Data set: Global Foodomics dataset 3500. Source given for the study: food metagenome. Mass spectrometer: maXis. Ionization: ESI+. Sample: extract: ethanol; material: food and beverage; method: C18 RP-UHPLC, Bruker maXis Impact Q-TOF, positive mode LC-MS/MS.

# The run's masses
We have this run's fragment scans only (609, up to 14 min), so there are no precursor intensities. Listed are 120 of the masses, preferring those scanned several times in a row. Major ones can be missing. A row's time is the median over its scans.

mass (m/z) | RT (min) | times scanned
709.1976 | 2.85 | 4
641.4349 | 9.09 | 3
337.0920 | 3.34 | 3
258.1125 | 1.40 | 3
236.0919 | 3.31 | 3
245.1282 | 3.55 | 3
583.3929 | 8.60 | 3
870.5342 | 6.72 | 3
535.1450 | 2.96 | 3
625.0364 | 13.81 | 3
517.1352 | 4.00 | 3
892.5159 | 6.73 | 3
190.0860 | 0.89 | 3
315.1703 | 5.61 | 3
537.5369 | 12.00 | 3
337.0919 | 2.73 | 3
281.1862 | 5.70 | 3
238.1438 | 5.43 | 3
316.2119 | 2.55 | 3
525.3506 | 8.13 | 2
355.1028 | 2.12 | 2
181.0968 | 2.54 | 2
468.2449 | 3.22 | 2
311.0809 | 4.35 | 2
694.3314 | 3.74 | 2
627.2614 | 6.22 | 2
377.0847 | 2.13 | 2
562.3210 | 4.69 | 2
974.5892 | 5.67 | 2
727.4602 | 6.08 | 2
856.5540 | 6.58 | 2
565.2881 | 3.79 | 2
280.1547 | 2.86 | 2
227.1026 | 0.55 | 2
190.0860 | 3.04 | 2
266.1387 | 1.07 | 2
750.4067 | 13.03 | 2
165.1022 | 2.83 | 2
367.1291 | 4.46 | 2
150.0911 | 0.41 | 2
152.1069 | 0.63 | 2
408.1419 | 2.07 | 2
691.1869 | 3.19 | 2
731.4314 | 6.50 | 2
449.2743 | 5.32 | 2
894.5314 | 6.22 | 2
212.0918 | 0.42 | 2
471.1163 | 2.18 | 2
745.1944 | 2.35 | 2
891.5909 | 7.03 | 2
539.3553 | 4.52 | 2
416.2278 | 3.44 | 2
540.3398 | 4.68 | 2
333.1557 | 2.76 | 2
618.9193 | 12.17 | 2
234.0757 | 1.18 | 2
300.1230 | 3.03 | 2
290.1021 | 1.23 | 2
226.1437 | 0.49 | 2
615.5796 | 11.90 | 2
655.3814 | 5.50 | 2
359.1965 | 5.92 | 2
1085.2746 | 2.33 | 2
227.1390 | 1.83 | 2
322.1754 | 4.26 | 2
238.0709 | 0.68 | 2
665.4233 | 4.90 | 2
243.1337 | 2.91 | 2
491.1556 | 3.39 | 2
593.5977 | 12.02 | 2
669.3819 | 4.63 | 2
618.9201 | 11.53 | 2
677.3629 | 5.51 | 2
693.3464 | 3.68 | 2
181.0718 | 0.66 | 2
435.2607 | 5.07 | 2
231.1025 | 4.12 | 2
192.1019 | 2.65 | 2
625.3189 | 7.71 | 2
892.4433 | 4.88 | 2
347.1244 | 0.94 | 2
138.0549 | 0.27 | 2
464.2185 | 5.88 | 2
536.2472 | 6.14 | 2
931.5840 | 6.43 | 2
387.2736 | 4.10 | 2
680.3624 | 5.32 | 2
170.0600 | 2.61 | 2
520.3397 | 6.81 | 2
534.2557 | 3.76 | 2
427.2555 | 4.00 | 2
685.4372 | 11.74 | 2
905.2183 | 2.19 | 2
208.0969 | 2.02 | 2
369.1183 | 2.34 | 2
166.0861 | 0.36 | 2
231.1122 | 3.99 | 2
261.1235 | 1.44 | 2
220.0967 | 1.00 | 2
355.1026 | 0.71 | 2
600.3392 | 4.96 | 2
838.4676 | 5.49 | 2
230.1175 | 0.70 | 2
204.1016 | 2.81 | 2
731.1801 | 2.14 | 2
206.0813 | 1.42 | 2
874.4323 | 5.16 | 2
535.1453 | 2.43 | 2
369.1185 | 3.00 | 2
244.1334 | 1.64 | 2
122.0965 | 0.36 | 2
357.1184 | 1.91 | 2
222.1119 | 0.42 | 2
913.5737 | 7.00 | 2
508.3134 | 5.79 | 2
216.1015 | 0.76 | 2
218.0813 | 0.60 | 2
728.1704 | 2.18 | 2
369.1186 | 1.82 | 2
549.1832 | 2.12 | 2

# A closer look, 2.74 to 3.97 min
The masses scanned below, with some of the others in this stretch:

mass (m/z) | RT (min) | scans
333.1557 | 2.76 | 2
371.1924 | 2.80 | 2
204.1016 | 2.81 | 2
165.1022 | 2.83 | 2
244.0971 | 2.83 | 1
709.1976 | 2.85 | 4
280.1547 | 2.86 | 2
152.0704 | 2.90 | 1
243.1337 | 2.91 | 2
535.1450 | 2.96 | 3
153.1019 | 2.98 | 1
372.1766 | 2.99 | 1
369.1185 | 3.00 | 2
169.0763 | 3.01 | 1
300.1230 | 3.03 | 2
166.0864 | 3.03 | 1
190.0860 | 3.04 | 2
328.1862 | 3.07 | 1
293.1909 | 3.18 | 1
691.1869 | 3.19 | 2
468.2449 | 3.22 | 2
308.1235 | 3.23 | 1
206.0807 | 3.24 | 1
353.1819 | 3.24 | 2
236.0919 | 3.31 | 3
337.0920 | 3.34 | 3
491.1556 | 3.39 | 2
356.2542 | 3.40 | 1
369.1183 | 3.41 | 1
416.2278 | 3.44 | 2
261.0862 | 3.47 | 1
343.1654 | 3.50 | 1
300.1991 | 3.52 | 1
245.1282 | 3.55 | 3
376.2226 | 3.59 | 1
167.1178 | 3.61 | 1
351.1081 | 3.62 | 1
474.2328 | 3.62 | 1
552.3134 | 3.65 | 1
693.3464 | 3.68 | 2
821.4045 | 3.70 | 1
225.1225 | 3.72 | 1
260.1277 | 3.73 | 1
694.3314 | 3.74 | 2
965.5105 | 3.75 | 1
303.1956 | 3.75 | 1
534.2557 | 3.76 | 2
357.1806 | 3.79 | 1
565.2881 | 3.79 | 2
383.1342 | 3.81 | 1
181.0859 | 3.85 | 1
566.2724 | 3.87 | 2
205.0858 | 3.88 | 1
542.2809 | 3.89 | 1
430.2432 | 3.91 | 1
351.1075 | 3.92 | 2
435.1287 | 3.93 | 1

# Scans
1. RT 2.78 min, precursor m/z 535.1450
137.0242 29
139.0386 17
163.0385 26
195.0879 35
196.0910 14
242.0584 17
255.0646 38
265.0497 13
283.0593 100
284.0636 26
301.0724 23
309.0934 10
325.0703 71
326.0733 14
Best ion formula, uncertain: C25H27O13+. This scan alone may not settle the call. (p = 0.72)

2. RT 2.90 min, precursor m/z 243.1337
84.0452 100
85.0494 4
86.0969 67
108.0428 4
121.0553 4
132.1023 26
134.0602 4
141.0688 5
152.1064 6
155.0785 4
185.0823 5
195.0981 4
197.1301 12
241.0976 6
C11H19N2O4+; most likely C11H18N2O4 as [M+H]+. No structure assigned. (p = 0.80). Class: Carboxylic acids and derivatives. This scan alone may not settle the call.
Ranked candidates for C11H18N2O4 [M+H]+: Pyroglutamylleucine, CC(C)CC(NC(=O)C1CCC(=O)N1)C(=O)O: 21% | none of these: 79%

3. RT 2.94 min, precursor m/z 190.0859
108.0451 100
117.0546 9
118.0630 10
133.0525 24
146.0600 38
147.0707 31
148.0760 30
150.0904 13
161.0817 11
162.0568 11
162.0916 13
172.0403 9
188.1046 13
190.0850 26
Mass differences fit CO to 162.0916, C2H2O to 148.0760. Best ion formula, uncertain: C11H12NO2+. The call may need more than this one scan. (p = 0.76)

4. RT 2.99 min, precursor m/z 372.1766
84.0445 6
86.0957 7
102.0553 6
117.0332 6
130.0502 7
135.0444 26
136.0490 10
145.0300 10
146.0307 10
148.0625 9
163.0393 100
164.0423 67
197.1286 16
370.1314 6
Small ions: 130.0502 C5H8NO3+, 102.0553 C4H8NO2+, 84.0445 C4H6NO+. Ranked ion formulas (unconfirmed): C16H26N3O7+ 0.33.

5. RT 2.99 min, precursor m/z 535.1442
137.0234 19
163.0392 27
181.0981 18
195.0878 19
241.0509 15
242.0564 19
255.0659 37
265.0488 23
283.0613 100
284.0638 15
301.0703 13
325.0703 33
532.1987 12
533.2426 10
Assigned product ions: 325.0703 C18H13O6+, 255.0659 C15H11O4+. The ion is C25H27O13+.

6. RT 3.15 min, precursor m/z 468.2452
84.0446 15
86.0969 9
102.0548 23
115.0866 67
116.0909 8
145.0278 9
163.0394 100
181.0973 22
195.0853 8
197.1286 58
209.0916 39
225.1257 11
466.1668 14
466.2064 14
C21H34N5O7+; most likely C21H33N5O7 as [M+H]+. No structure assigned. This scan alone may not settle the call. (p = 0.71).
Ranked candidates for C21H33N5O7 [M+H]+: CCC(C)C(NC(=O)C1CCC(=O)N1)C(=O)N1CCCC1C(=O)NC(CCC(N)=O)C(=O)O (in silico): 9% | CC(C)CC(NC(=O)C1CCC(=O)N1)C(=O)N1CCCC1C(=O)NC(CCC(N)=O)C(=O)O (in silico): 4% | none of these: 87%

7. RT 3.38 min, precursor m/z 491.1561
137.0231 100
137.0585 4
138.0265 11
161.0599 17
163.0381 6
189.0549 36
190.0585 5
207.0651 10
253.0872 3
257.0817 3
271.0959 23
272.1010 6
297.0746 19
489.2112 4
Best ion formula, uncertain: C24H27O11+. (p = 0.75)

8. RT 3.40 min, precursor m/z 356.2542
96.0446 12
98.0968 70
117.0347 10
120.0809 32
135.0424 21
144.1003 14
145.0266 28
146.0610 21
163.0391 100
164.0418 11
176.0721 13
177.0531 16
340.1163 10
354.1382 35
Small ions: 120.0809 C8H10N+, 98.0968 C6H12N+, 96.0446 C5H6NO+. Possible markers: 120.0809 (phenylalanine immonium).

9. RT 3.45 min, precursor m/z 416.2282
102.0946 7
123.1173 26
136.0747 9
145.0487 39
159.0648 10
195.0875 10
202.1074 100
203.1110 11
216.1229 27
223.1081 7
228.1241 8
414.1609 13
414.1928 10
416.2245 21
C20H34NO8+; most likely C20H33NO8 as [M+H]+. No structure assigned. This scan alone may not settle the call. (p = 0.89)

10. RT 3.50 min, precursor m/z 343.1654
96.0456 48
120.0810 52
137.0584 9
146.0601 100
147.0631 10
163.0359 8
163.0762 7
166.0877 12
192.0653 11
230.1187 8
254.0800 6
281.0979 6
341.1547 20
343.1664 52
C19H23N2O4+; most likely C19H22N2O4 as [M+H]+. No structure assigned. (p = 0.85)

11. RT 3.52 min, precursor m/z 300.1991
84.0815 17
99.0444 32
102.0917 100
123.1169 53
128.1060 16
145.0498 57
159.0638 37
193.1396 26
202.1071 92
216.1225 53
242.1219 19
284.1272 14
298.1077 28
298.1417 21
Reads as magnesium adduct ion (MgC12H31NO4Na+). (p = 0.56)

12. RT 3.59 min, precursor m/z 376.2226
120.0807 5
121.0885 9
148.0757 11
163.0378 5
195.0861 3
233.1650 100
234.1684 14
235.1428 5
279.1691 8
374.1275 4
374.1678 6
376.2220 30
Best ion formula, uncertain: C20H30N3O4+. This scan alone may not settle the call. (p = 0.78)

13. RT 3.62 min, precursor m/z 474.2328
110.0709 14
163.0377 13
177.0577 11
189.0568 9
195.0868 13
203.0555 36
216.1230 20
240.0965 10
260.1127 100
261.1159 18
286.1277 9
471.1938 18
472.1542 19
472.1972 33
Small ions: 110.0709 C5H8N3+.

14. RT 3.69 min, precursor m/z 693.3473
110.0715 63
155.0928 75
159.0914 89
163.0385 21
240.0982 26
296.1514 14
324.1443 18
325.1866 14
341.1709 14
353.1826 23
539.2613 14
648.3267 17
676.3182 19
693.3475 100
C33H45N10O7+; most likely C33H44N10O7 as [M+H]+. No structure assigned. (p = 0.96) Class: Polypeptides.

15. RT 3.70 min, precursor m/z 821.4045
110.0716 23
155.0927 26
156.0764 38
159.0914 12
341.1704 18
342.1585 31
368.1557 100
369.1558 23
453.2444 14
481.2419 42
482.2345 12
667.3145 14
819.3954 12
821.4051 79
Best ion formula, uncertain: C38H53N12O9+. (p = 0.58)

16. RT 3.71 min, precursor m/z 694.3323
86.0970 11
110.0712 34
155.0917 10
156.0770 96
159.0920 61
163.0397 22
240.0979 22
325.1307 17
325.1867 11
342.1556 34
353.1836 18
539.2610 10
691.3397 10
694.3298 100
C33H44N9O8+; most likely C33H43N9O8 as [M+H]+. No structure assigned. (p = 0.97). Class: Polypeptides.
Ranked candidates for C33H43N9O8 [M+H]+: CCC(C)C(NC(=O)C(CCC(N)=O)NC(=O)C1CCC(=O)N1)C(=O)NC(Cc1c[nH]c2ccccc12)C(=O)NC(Cc1cnc[nH]1)C(=O)O (in silico): 11% | CC(C)CC(NC(=O)C(CCC(N)=O)NC(=O)C1CCC(=O)N1)C(=O)NC(Cc1c[nH]c2ccccc12)C(=O)NC(Cc1cnc[nH]1)C(=O)O (in silico): 4% | none of these: 85%

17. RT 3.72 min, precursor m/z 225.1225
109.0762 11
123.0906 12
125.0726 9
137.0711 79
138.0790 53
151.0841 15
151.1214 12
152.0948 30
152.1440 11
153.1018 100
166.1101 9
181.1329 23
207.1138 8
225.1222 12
Mass differences fit CO2 to 181.1329, C2H2O3 to 151.1214. Best ion formula, uncertain: C11H17N2O3+. The call may need more than this one scan. (p = 0.69)

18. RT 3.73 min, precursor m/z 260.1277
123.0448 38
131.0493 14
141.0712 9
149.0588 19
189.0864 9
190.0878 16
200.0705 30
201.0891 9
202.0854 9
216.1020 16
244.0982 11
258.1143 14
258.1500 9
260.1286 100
Peaks explained: 216.1020 C13H14NO2+, 202.0854 C12H12NO2+, 200.0705 C12H10NO2+, 149.0588 C9H9O2+, 131.0493 C9H7O+, 123.0448 C7H7O2+. Best ion formula, uncertain: C15H18NO3+.

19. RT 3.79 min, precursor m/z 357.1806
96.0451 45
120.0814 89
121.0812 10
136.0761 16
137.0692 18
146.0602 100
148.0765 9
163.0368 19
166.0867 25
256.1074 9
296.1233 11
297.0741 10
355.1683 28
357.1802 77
C20H25N2O4+; most likely C20H24N2O4 as [M+H]+. No structure assigned. (p = 0.79)

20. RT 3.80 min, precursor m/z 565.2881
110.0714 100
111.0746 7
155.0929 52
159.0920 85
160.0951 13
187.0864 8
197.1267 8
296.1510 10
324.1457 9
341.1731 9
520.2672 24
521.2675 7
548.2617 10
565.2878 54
C28H37N8O5+; most likely C28H36N8O5 as [M+H]+. No structure assigned. (p = 1.00). Class: Polypeptides.
Ranked candidates for C28H36N8O5 [M+H]+: CC(C)CC(NC(=O)C1CCC(=O)N1)C(=O)NC(Cc1c[nH]c2ccccc12)C(=O)NC(Cc1cnc[nH]1)C(N)=O (in silico): 12% | CCC(C)C(NC(=O)C1CCC(=O)N1)C(=O)NC(Cc1c[nH]c2ccccc12)C(=O)NC(Cc1cnc[nH]1)C(N)=O (in silico): 6% | none of these: 82%

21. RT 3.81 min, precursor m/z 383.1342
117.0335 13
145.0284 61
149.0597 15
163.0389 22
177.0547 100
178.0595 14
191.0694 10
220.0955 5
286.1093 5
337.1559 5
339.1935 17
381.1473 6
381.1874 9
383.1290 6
Tentatively Methyl 3-O-feruloylquinate, COC(=O)C1(O)CC(O)C(O)C(OC(=O)C=Cc2ccc(O)c(OC)c2)C1 or a related isomer (C18H22O9, [M+H]+). (p = 0.51).
Ranked candidates for C18H22O9 [M+H]+: Methyl 3-O-feruloylquinate, COC(=O)C1(O)CC(O)C(O)C(OC(=O)C=Cc2ccc(O)c(OC)c2)C1: 19% | COC(=O)C1(O)CC(O)C(OC(=O)C=Cc2ccc(O)c(OC)c2)C(O)C1: 11% | none of these: 70%

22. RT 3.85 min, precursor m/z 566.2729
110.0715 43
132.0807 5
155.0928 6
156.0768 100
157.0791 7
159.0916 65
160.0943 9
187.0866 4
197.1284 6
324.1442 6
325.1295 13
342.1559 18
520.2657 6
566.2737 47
Peaks explained: 342.1559 C17H20N5O3+, 159.0916 C10H11N2+, 156.0768 C6H10N3O2+, 110.0715 C5H8N3+. C28H36N7O6+; most likely C28H35N7O6 as [M+H]+. No structure assigned. (p = 0.99). Class: Polypeptides.
Ranked candidates for C28H35N7O6 [M+H]+: CCC(C)C(NC(=O)C1CCC(=O)N1)C(=O)NC(Cc1c[nH]c2ccccc12)C(=O)NC(Cc1cnc[nH]1)C(=O)O (in silico): 16% | CC(C)CC(NC(=O)C1CCC(=O)N1)C(=O)NC(Cc1c[nH]c2ccccc12)C(=O)NC(Cc1cnc[nH]1)C(=O)O (in silico): 6% | none of these: 78%

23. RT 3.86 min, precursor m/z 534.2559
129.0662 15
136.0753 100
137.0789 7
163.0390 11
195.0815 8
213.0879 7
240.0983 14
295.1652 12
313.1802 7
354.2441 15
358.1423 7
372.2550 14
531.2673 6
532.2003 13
C25H36N5O8+; most likely C25H35N5O8 as [M+H]+. No structure assigned. (p = 0.82)

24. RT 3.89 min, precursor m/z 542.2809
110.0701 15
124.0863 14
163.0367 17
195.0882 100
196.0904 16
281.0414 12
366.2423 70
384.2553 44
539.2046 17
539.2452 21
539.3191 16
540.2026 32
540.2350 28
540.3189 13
Small ions: 124.0863 C6H10N3+.

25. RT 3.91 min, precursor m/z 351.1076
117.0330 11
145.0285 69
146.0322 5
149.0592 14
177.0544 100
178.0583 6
The ion is C17H19O8+. (p = 1.00) Class: Cinnamic acids and derivatives.

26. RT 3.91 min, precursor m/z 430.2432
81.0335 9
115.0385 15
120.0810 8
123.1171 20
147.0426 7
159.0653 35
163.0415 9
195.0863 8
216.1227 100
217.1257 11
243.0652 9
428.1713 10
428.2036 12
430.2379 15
[M+H]+ of C21H35NO8, probably COC(=O)CCC(=O)OCCN1C(C)(C)CC(OC(=O)CCC(=O)OC)CC1(C)C. This scan alone may not settle the call. (p = 0.71).
Ranked candidates for C21H35NO8 [M+H]+: COC(=O)CCC(=O)OCCN1C(C)(C)CC(OC(=O)CCC(=O)OC)CC1(C)C: 71% | none of these: 29%

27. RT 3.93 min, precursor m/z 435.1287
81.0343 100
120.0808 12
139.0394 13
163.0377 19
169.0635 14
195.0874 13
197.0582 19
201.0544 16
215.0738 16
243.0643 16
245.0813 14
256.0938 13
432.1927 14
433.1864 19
Small ions: 139.0394 C7H7O3+, 120.0808 C8H10N+.

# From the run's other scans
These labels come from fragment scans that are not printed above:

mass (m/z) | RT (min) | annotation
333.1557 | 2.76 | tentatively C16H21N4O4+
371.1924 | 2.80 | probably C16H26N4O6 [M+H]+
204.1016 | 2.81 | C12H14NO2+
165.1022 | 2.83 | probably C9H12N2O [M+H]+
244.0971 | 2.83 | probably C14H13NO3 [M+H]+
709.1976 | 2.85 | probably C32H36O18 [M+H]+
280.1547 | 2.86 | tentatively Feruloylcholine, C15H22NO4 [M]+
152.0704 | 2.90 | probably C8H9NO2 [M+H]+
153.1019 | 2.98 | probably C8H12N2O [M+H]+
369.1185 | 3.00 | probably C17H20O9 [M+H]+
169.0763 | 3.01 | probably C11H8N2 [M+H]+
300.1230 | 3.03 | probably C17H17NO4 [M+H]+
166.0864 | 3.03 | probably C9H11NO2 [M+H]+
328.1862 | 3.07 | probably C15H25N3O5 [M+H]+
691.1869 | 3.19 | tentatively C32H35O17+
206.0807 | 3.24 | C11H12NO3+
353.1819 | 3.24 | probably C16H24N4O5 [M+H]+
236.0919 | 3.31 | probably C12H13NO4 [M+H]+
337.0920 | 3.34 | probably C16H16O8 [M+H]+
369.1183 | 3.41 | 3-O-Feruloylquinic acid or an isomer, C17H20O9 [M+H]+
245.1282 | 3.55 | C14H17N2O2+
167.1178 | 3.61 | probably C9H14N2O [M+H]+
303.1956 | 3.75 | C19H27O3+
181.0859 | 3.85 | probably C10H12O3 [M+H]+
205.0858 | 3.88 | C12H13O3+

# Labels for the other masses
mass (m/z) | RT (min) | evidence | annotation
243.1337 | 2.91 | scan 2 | probably C11H18N2O4 [M+H]+
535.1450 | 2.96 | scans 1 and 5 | tentatively C25H27O13+
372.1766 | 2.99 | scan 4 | unknown
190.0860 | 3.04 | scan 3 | tentatively C11H12NO2+
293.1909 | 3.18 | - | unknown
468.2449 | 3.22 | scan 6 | probably C21H33N5O7 [M+H]+
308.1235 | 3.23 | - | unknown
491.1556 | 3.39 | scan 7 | tentatively C24H27O11+
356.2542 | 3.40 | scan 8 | unknown
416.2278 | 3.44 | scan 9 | probably C20H33NO8 [M+H]+
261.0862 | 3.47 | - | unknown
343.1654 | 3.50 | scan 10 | probably C19H22N2O4 [M+H]+
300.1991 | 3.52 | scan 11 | probably a magnesium adduct ion
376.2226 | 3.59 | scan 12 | tentatively C20H30N3O4+
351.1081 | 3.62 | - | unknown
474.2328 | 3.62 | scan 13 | unknown
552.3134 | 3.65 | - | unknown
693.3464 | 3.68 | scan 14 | probably C33H44N10O7 [M+H]+
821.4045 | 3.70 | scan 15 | tentatively C38H53N12O9+
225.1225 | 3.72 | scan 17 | tentatively C11H17N2O3+
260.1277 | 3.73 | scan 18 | tentatively C15H18NO3+
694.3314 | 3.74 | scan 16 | probably C33H43N9O8 [M+H]+
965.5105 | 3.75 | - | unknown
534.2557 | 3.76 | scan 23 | probably C25H35N5O8 [M+H]+
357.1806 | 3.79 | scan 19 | probably C20H24N2O4 [M+H]+
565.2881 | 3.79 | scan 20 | probably C28H36N8O5 [M+H]+
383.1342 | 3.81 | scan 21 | tentatively Methyl 3-O-feruloylquinate or an isomer, C18H22O9 [M+H]+
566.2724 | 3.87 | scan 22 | probably C28H35N7O6 [M+H]+
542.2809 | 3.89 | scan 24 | unknown
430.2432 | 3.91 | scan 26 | likely COC(=O)CCC(=O)OCCN1C(C)(C)CC(OC(=O)CCC(=O)OC)CC1(C)C, C21H35NO8 [M+H]+, usually a lab contaminant
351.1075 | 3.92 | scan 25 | C17H19O8+
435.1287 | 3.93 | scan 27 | unknown